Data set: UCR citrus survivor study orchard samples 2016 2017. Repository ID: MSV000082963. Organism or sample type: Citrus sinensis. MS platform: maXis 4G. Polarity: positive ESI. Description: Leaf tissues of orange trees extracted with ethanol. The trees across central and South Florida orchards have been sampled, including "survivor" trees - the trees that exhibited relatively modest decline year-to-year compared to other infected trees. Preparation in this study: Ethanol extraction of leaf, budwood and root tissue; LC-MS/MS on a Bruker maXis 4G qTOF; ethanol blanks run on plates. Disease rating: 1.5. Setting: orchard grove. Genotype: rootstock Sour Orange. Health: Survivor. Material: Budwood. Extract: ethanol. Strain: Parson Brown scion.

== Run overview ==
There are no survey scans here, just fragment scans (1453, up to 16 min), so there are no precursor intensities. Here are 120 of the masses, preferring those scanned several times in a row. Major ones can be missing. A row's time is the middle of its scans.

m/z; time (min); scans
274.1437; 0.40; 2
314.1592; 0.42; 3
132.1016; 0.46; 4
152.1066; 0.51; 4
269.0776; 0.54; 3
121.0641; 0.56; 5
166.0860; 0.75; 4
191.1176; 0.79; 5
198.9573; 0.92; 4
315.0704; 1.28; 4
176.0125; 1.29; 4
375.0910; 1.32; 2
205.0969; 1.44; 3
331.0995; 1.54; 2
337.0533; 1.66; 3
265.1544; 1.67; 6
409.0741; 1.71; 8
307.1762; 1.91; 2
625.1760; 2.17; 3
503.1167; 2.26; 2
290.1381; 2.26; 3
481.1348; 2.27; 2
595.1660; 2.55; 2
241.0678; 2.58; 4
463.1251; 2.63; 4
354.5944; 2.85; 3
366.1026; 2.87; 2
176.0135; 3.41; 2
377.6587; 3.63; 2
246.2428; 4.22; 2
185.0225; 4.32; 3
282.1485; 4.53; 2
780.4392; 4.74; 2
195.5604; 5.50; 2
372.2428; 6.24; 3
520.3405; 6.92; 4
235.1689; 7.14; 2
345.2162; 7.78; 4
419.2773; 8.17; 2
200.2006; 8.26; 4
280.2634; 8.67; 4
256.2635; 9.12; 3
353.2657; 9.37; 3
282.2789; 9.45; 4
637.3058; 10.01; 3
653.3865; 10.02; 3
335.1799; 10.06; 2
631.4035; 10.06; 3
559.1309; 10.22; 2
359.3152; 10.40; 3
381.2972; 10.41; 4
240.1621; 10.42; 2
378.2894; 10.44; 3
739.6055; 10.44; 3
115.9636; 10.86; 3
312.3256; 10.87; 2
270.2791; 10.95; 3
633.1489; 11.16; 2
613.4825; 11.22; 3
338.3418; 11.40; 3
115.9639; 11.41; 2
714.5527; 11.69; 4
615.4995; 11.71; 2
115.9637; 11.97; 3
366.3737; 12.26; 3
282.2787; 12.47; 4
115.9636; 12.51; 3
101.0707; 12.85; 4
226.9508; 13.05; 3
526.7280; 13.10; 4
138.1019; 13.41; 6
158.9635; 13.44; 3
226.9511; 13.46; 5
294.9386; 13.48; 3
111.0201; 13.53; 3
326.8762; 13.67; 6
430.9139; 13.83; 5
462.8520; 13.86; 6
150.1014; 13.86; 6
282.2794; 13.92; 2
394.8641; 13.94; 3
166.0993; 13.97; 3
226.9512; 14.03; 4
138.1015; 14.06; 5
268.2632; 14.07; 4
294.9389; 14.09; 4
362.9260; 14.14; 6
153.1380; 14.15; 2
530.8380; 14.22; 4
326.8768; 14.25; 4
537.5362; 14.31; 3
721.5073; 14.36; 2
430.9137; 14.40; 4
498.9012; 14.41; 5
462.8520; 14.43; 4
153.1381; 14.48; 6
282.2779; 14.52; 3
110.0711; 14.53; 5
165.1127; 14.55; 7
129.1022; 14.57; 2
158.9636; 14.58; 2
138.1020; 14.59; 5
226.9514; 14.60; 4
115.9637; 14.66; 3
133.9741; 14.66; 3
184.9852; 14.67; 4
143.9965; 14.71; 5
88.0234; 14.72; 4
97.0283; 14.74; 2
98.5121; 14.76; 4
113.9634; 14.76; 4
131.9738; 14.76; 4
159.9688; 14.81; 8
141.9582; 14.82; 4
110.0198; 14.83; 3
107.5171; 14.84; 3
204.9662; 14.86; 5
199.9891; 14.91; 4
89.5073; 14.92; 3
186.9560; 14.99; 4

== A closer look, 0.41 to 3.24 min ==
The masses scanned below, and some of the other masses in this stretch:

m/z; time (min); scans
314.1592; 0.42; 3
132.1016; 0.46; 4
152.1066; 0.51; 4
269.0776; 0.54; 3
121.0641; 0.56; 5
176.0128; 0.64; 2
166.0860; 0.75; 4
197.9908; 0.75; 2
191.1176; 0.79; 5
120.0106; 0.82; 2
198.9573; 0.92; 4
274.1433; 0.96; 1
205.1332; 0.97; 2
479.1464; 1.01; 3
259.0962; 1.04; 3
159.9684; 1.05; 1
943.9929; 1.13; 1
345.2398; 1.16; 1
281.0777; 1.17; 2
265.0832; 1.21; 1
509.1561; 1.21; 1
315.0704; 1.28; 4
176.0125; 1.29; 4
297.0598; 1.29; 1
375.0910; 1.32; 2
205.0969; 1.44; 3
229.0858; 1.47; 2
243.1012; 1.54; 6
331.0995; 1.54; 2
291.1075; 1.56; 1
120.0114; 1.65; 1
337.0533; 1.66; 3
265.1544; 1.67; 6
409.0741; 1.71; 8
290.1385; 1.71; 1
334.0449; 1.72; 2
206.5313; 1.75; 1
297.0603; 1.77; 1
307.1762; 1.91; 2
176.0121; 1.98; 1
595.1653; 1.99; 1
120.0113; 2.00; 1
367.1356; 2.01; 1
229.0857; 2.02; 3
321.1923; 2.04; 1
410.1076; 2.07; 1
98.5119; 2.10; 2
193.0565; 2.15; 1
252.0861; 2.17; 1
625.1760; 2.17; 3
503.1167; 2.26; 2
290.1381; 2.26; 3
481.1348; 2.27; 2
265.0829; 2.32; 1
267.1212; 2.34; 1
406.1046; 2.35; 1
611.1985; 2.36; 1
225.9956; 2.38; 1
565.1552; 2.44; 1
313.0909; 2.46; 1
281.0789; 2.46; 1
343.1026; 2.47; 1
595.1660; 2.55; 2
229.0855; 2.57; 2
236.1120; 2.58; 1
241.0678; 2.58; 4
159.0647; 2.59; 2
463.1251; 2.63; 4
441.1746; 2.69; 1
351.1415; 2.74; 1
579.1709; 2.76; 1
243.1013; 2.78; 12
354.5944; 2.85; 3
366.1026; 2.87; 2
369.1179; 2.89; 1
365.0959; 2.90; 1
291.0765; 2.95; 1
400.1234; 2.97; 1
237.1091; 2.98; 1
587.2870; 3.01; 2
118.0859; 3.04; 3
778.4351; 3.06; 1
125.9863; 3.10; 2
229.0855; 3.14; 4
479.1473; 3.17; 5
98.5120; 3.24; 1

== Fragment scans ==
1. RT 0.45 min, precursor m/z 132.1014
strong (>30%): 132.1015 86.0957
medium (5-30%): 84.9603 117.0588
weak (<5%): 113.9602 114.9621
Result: C6H14NO2+; most likely C6H13NO2 as [M+H]+. No structure assigned. Class: Carboxylic acids and derivatives.
Peak formulas, by exact mass: m/z 86.0957 C5H12N+ (loss of CH2O2); m/z 132.1015 C6H14NO2+ precursor
Structure candidates for C6H13NO2 [M+H]+, most likely first: Leucine, CC(C)CC(N)C(=O)O: 49%; Isoleucine, CCC(C)C(N)C(=O)O: 7%; none of these: 44%

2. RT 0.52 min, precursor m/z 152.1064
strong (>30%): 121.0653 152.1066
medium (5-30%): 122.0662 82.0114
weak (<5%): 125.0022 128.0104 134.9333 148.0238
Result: Ion formula C9H14NO+; adduct and structure open.
Peak formulas, by exact mass: m/z 121.0653 C8H9O+ (loss of CH5N); m/z 152.1066 C9H14NO+ precursor

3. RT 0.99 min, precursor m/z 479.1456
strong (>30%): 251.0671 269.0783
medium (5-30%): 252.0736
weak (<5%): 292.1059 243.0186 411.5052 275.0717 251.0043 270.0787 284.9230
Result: Ion formula C28H24NaO6+; adduct and structure open. Class: Coumarins and derivatives.
Peak formulas, by exact mass: m/z 251.0671 C14H12NaO3+

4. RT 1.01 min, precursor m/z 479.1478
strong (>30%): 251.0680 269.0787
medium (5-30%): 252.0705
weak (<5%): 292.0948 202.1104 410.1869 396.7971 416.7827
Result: Ion formula C28H24NaO6+; adduct and structure open. Class: Coumarins and derivatives.

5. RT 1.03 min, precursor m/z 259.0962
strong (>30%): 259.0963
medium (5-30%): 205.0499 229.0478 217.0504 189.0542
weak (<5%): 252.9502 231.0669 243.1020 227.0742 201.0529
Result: Ion formula C15H15O4+; adduct and structure open.
Peak formulas, by exact mass: m/z 189.0542 C11H9O3+ (loss of C4H6O); m/z 201.0529 C12H9O3+ (loss of C3H6O); m/z 205.0499 C11H9O4+ (loss of C4H6); m/z 217.0504 C12H9O4+ (loss of C3H6); m/z 229.0478 C13H9O4+ (loss of C2H6); m/z 231.0669 C13H11O4+ (loss of C2H4); m/z 259.0963 C15H15O4+ precursor

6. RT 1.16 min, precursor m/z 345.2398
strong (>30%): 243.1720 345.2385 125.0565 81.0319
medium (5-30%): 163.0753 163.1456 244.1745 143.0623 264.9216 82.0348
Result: Best ion formula, uncertain: C20H34NaO3+.
Peak formulas, by exact mass: m/z 81.0319 C3H6NaO+; m/z 125.0565 C5H10NaO2+; m/z 163.0753 C10H11O2+; m/z 345.2385 C20H34NaO3+ precursor

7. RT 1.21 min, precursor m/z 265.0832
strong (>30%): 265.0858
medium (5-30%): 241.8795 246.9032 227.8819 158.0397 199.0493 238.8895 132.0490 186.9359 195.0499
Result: Ion formula C15H14NaO3+; adduct and structure open. Another ion of the same compound would help confirm this.

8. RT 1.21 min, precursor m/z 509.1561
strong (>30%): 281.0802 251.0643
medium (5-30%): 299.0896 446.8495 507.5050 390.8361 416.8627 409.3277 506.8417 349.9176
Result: Candidate ion formulas, none certain: C26H25N2O9+, score 0.09.

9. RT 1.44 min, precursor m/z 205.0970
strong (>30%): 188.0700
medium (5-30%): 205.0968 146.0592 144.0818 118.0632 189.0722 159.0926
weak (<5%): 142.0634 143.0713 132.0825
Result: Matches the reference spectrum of Tryptophan. Formula C11H12N2O2, ion [M+H]+, structure NC(Cc1c[nH]c2ccccc12)C(=O)O. The spectrum does not separate it from O=C(O)CNCc1c[nH]c2ccccc12.
Peak formulas, by exact mass: m/z 144.0818 C10H10N+ (loss of CH3NO2); m/z 146.0592 C9H8NO+ (loss of C2H5NO); m/z 159.0926 C10H11N2+ (loss of CH2O2); m/z 188.0700 C11H10NO2+ (loss of NH3); m/z 205.0968 C11H13N2O2+ precursor

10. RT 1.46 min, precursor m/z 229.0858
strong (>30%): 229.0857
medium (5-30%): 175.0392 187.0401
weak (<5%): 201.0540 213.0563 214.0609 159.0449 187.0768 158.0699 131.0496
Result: Ion formula C14H13O3+; adduct and structure open.
Peak formulas, by exact mass: m/z 131.0496 C9H7O+ (loss of C5H6O2); m/z 159.0449 C10H7O2+ (loss of C4H6O); m/z 175.0392 C10H7O3+ (loss of C4H6); m/z 187.0401 C11H7O3+ (loss of C3H6); m/z 187.0768 C12H11O2+ (loss of C2H2O); m/z 201.0540 C12H9O3+ (loss of C2H4); m/z 229.0857 C14H13O3+ precursor

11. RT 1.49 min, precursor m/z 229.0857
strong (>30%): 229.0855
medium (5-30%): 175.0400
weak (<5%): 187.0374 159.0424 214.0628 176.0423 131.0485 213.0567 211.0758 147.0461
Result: Ion formula C14H13O3+; adduct and structure open. Class: Coumarins and derivatives.
Peak formulas, by exact mass: m/z 131.0485 C9H7O+ (loss of C5H6O2); m/z 159.0424 C10H7O2+ (loss of C4H6O); m/z 175.0400 C10H7O3+ (loss of C4H6); m/z 187.0374 C11H7O3+ (loss of C3H6); m/z 211.0758 C14H11O2+ (loss of H2O); m/z 229.0855 C14H13O3+ precursor

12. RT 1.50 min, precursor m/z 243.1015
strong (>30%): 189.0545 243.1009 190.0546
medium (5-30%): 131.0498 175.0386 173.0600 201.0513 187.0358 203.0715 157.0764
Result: Ion formula C15H15O3+; adduct and structure open. Class: Coumarins and derivatives.
Peak formulas, by exact mass: m/z 131.0498 C9H7O+; m/z 173.0600 C11H9O2+ (loss of C4H6O); m/z 175.0386 C10H7O3+ (loss of C5H8); m/z 189.0545 C11H9O3+ (loss of C4H6); m/z 203.0715 C12H11O3+ (loss of C3H4); m/z 243.1009 C15H15O3+ precursor
Structure candidates, most likely first: Auraptenol, C=C(C)C(O)Cc1c(OC)ccc2ccc(=O)oc12 as [M+H-H2O]+: 40%; Micromarin F, COc1ccc2ccc(=O)oc2c1CC=C(C)CO as [M+H-H2O]+: 6%; Meranzin, COc1ccc2ccc(=O)oc2c1CC(O)C(C)(C)O as [M+H-2H2O]+: 3%; none of these: 51%

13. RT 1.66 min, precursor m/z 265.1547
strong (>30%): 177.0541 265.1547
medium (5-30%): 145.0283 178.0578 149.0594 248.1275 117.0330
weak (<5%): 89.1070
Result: [M+H]+ of Feruloylputrescine (C14H20N2O3); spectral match. C(CCN)CNC(=O)C=Cc1ccc(O)c(OC)c1. Class: Cinnamic acids and derivatives.
Peak formulas, by exact mass: m/z 89.1070 C4H13N2+; m/z 117.0330 C8H5O+; m/z 145.0283 C9H5O2+; m/z 149.0594 C9H9O2+; m/z 177.0541 C10H9O3+ feruloyl acylium; m/z 248.1275 C14H18NO3+ (loss of NH3); m/z 265.1547 C14H21N2O3+ precursor

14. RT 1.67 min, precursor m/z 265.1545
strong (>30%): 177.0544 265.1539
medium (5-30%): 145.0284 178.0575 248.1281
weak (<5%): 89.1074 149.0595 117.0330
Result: Putatively Feruloylputrescine (C14H20N2O3, [M+H]+): COc1cc(C=CC(=O)NCCCCN)ccc1O. (Phenylpropanoids and polyketides > Cinnamic acids and derivatives).
Peak formulas, by exact mass: m/z 89.1074 C4H13N2+; m/z 117.0330 C8H5O+; m/z 145.0284 C9H5O2+; m/z 149.0595 C9H9O2+; m/z 177.0544 C10H9O3+ feruloyl acylium; m/z 248.1281 C14H18NO3+ (loss of NH3); m/z 265.1539 C14H21N2O3+ precursor

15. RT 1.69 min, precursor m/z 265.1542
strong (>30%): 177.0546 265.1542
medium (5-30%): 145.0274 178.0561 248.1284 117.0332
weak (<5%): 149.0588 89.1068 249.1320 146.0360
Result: C14H20N2O3, seen as [M+H]+. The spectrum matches Feruloylputrescine, COc1cc(C=CC(=O)NCCCCN)ccc1O (MSI level 2).
Peak formulas, by exact mass: m/z 89.1068 C4H13N2+; m/z 117.0332 C8H5O+; m/z 145.0274 C9H5O2+; m/z 149.0588 C9H9O2+; m/z 177.0546 C10H9O3+ feruloyl acylium; m/z 248.1284 C14H18NO3+ (loss of NH3); m/z 265.1542 C14H21N2O3+ precursor

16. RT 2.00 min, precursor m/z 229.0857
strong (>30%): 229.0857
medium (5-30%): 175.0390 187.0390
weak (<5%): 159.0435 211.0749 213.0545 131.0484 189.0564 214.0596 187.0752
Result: C14H13O3+; most likely C14H12O3 as [M+H]+. No structure assigned.
Peak formulas, by exact mass: m/z 131.0484 C9H7O+ (loss of C5H6O2); m/z 159.0435 C10H7O2+ (loss of C4H6O); m/z 175.0390 C10H7O3+ (loss of C4H6); m/z 187.0390 C11H7O3+ (loss of C3H6); m/z 187.0752 C12H11O2+ (loss of C2H2O); m/z 211.0749 C14H11O2+ (loss of H2O); m/z 213.0545 C13H9O3+ (loss of CH4); m/z 229.0857 C14H13O3+ precursor
Structure candidates for C14H12O3 [M+H]+, most likely first: Seselin, CC1(C)C=Cc2c(ccc3ccc(=O)oc23)O1: 19%; Xanthyletin, CC1(C)C=Cc2cc3ccc(=O)oc3cc2O1: 11%; none of these: 70%

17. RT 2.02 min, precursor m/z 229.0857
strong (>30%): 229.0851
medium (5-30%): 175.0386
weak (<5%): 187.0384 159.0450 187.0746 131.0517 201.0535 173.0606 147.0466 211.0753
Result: C14H13O3+; most likely C14H12O3 as [M+H]+. No structure assigned.
Peak formulas, by exact mass: m/z 159.0450 C10H7O2+ (loss of C4H6O); m/z 173.0606 C11H9O2+ (loss of C3H4O); m/z 175.0386 C10H7O3+ (loss of C4H6); m/z 187.0384 C11H7O3+ (loss of C3H6); m/z 187.0746 C12H11O2+ (loss of C2H2O); m/z 201.0535 C12H9O3+ (loss of C2H4); m/z 211.0753 C14H11O2+ (loss of H2O); m/z 229.0851 C14H13O3+ precursor
Structure candidates for C14H12O3 [M+H]+, most likely first: Seselin, CC1(C)C=Cc2c(ccc3ccc(=O)oc23)O1: 19%; Xanthyletin, CC1(C)C=Cc2cc3ccc(=O)oc3cc2O1: 11%; none of these: 70%

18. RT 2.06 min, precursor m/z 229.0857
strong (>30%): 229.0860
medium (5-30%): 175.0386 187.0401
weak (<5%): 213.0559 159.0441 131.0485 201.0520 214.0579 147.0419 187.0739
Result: C14H13O3+; most likely C14H12O3 as [M+H]+. No structure assigned.
Peak formulas, by exact mass: m/z 131.0485 C9H7O+ (loss of C5H6O2); m/z 159.0441 C10H7O2+ (loss of C4H6O); m/z 175.0386 C10H7O3+ (loss of C4H6); m/z 187.0401 C11H7O3+ (loss of C3H6); m/z 187.0739 C12H11O2+ (loss of C2H2O); m/z 213.0559 C13H9O3+ (loss of CH4); m/z 229.0860 C14H13O3+ precursor
Structure candidates for C14H12O3 [M+H]+, most likely first: Seselin, CC1(C)C=Cc2c(ccc3ccc(=O)oc23)O1: 19%; Xanthyletin, CC1(C)C=Cc2cc3ccc(=O)oc3cc2O1: 11%; none of these: 70%

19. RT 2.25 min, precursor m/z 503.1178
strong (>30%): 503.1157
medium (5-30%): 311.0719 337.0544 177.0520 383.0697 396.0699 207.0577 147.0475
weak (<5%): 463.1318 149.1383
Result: C22H24NaO12+; most likely C22H24O12 as [M+Na]+. No structure assigned. Another ion of the same compound would help confirm this.
Peak formulas, by exact mass: m/z 177.0520 C8H10NaO3+; m/z 383.0697 C18H16NaO8+; m/z 503.1157 C22H24NaO12+ precursor

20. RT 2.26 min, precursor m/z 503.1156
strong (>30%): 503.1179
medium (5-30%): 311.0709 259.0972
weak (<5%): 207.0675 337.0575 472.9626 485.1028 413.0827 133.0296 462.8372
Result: Best ion formula, uncertain: C22H24NaO12+.

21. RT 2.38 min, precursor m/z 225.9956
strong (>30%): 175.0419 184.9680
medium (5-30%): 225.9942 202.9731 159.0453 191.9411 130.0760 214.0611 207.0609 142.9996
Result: No annotation.

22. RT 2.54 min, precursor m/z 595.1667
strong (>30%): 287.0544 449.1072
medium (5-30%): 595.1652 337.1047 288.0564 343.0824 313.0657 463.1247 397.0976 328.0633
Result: Ion formula C27H31O15+; adduct and structure open.
Peak formulas, by exact mass: m/z 287.0544 C15H11O6+; m/z 337.1047 C20H17O5+; m/z 343.0824 C18H15O7+; m/z 397.0976 C14H21O13+; m/z 449.1072 C21H21O11+; m/z 463.1247 C22H23O11+; m/z 595.1652 C27H31O15+ precursor

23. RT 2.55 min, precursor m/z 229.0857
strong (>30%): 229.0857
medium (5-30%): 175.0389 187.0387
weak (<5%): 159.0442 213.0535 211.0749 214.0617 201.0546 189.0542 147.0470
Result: Ion formula C14H13O3+; adduct and structure open.
Peak formulas, by exact mass: m/z 159.0442 C10H7O2+ (loss of C4H6O); m/z 175.0389 C10H7O3+ (loss of C4H6); m/z 187.0387 C11H7O3+ (loss of C3H6); m/z 189.0542 C11H9O3+ (loss of C3H4); m/z 201.0546 C12H9O3+ (loss of C2H4); m/z 211.0749 C14H11O2+ (loss of H2O); m/z 213.0535 C13H9O3+ (loss of CH4); m/z 229.0857 C14H13O3+ precursor

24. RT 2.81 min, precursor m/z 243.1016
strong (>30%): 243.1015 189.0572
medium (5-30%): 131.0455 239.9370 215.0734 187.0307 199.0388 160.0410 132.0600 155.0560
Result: Ion formula C15H15O3+; adduct and structure open. This scan alone may not settle the call. Much of the strong signal is not assigned to this ion.

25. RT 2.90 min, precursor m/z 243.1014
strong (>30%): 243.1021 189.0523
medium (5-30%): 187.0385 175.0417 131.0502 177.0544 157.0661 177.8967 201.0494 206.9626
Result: Ion formula C15H15O3+; adduct and structure open.

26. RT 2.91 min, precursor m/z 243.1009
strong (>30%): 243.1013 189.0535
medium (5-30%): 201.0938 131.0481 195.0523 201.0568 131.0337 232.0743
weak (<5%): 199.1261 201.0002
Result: Ion formula C15H15O3+; adduct and structure open.

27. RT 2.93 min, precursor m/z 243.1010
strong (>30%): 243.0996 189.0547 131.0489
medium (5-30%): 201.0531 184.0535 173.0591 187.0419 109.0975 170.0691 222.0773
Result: Ion formula C15H15O3+; adduct and structure open.

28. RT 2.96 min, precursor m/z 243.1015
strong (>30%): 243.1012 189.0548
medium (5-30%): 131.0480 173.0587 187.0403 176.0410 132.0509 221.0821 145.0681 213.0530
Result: Ion formula C15H15O3+; adduct and structure open.

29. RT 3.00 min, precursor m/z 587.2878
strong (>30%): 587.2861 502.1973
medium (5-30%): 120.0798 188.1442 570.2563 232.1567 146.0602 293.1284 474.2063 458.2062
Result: C33H39N4O6+; most likely C33H38N4O6 as [M+H]+. No structure assigned. Class: Carboxylic acids and derivatives.
Peak formulas, by exact mass: m/z 120.0798 C8H10N+; m/z 146.0602 C9H8NO+; m/z 188.1442 C13H18N+; m/z 293.1284 C18H17N2O2+; m/z 458.2062 C27H28N3O4+; m/z 474.2063 C32H28NO3+; m/z 502.1973 C28H28N3O6+ (loss of C5H11N); m/z 570.2563 C33H36N3O6+ (loss of NH3); m/z 587.2861 C33H39N4O6+ precursor

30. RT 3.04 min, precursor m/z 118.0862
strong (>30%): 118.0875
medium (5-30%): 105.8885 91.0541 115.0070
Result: Best ion formula, uncertain: C5H12NO2+.

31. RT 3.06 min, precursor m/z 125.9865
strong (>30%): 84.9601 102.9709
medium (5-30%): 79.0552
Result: Best ion formula, uncertain: C3H6Cl2N+. This scan alone may not settle the call.
Peak formulas, by exact mass: m/z 84.9601 CH3Cl2+ (loss of C2H3N)

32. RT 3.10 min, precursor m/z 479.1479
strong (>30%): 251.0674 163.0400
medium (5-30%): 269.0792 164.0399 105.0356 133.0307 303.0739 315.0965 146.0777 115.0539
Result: Candidate ion formulas, none certain: C22H27N2O8S+, score 0.12.

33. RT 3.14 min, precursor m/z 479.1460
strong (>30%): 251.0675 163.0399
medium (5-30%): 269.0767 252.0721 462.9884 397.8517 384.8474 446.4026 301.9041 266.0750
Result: Best ion formula, uncertain: C28H24NaO6+. Another ion of the same compound would help confirm this.
Peak formulas, by exact mass: m/z 163.0399 C9H7O3+; m/z 251.0675 C14H12NaO3+; m/z 269.0767 C14H14NaO4+

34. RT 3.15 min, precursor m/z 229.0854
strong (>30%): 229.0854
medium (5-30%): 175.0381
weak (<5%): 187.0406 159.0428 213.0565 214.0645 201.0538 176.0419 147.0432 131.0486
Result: C14H13O3+; most likely C14H12O3 as [M+H]+. No structure assigned. Class: Coumarins and derivatives. This scan alone may not settle the call.
Peak formulas, by exact mass: m/z 131.0486 C9H7O+ (loss of C5H6O2); m/z 147.0432 C9H7O2+ (loss of C5H6O); m/z 159.0428 C10H7O2+ (loss of C4H6O); m/z 175.0381 C10H7O3+ (loss of C4H6); m/z 201.0538 C12H9O3+ (loss of C2H4); m/z 229.0854 C14H13O3+ precursor
Structure candidates for C14H12O3 [M+H]+, most likely first: Seselin, CC1(C)C=Cc2c(ccc3ccc(=O)oc23)O1: 8%; angenomalin, C=C(C)C1Cc2c(ccc3ccc(=O)oc23)O1: 7%; none of these: 85%

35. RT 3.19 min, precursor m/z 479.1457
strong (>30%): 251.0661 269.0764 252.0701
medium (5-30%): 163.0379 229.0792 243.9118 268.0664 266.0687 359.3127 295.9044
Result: C28H24NaO6+; most likely C14H12O3 as [2M+Na]+. No structure assigned. Another ion of the same compound would help confirm this.
Peak formulas, by exact mass: m/z 163.0379 C9H7O3+; m/z 251.0661 C14H12NaO3+; m/z 269.0764 C14H14NaO4+

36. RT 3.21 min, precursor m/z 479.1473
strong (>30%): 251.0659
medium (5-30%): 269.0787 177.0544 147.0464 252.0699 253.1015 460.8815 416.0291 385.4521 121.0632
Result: Best ion formula, uncertain: C28H24NaO6+. Another ion of the same compound would help confirm this.
Peak formulas, by exact mass: m/z 177.0544 C10H9O3+; m/z 251.0659 C14H12NaO3+; m/z 253.1015 C20H13+

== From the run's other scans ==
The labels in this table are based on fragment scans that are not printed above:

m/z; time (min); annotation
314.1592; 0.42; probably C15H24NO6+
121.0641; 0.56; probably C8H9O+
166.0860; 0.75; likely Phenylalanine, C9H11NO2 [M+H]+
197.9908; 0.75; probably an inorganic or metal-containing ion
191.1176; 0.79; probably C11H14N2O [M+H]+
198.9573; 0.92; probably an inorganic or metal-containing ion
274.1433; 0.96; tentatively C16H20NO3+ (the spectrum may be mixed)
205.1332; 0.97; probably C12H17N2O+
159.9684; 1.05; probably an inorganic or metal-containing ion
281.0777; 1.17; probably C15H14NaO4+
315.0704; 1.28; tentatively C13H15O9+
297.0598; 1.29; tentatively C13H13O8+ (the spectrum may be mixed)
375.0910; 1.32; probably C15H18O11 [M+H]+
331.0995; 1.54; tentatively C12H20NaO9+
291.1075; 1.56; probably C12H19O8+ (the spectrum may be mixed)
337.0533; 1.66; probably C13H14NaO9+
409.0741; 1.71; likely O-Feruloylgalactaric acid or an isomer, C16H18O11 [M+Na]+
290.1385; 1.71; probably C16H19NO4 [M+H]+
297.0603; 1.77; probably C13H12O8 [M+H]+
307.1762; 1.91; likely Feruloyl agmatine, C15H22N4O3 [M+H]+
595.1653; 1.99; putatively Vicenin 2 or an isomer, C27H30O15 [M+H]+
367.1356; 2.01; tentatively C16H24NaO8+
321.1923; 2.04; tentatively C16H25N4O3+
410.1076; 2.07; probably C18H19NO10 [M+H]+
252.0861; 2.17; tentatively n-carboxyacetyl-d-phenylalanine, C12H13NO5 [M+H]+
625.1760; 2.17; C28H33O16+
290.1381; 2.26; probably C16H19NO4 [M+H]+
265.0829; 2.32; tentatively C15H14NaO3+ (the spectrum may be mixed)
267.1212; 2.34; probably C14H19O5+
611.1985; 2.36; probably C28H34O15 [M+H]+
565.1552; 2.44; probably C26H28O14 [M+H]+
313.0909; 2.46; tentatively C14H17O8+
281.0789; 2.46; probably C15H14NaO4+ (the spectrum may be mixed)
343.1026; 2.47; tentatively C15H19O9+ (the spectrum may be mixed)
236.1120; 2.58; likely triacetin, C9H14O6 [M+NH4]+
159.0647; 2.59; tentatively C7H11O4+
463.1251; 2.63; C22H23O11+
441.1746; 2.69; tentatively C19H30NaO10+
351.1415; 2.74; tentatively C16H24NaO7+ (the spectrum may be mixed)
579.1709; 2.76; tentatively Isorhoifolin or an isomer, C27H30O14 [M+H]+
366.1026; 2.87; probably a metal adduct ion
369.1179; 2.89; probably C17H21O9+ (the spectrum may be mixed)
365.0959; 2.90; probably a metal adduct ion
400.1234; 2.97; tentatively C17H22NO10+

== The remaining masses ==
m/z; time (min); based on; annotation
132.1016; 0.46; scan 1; probably C6H13NO2 [M+H]+
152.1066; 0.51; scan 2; C9H14NO+
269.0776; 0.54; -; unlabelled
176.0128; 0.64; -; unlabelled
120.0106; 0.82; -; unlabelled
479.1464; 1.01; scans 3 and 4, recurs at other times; C28H24NaO6+ (perhaps background, or a peak's tail)
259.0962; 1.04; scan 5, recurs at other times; C15H15O4+ (perhaps background, or a peak's tail)
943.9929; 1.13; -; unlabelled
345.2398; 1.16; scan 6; tentatively C20H34NaO3+
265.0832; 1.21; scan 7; probably C15H14NaO3+
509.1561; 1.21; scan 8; unlabelled
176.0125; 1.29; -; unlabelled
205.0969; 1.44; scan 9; putatively Tryptophan or an isomer, C11H12N2O2 [M+H]+
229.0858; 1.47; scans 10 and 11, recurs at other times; C14H13O3+ (perhaps background, or a peak's tail)
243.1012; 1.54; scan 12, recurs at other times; C15H15O3+ (perhaps background, or a peak's tail)
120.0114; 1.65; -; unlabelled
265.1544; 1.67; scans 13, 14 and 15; putatively Feruloylputrescine, C14H20N2O3 [M+H]+
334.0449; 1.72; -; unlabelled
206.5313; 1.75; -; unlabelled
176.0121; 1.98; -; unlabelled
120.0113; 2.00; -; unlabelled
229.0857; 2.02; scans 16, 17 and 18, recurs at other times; probably C14H12O3 [M+H]+ (perhaps background, or a peak's tail)
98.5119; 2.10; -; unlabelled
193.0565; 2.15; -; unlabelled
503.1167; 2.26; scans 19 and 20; probably C22H24O12 [M+Na]+
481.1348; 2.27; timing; probably [M+H]+ of the molecule that gives 503.1167 (C22H24O12)
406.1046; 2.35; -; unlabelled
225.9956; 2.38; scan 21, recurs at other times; unlabelled (perhaps background, or a peak's tail)
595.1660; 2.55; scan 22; C27H31O15+
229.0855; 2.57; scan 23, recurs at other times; C14H13O3+ (perhaps background, or a peak's tail)
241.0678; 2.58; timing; probably [M+Na]+ of the molecule that gives 236.1120 (likely triacetin)
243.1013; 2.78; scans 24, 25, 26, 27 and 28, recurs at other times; probably C15H15O3+ (the spectrum may be mixed) (perhaps background, or a peak's tail)
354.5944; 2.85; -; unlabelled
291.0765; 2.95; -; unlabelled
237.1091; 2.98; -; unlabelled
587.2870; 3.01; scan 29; probably C33H38N4O6 [M+H]+
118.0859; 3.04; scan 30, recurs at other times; tentatively C5H12NO2+ (perhaps background, or a peak's tail)
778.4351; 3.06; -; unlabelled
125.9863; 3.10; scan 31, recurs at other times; tentatively C3H6Cl2N+ (perhaps background, or a peak's tail)
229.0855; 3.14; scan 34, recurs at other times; probably C14H12O3 [M+H]+ (perhaps background, or a peak's tail)
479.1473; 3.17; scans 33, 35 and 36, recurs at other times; probably C14H12O3 [2M+Na]+ (perhaps background, or a peak's tail)
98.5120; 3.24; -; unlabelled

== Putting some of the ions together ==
- At 2.26 min, 2 masses probably come from one molecule, C22H24O12: 503.1167 [M+Na]+ and 481.1348 [M+H]+.
- At 2.58 min, 2 masses probably come from one molecule, likely triacetin (C9H14O6): 236.1120 [M+NH4]+ and 241.0678 [M+Na]+.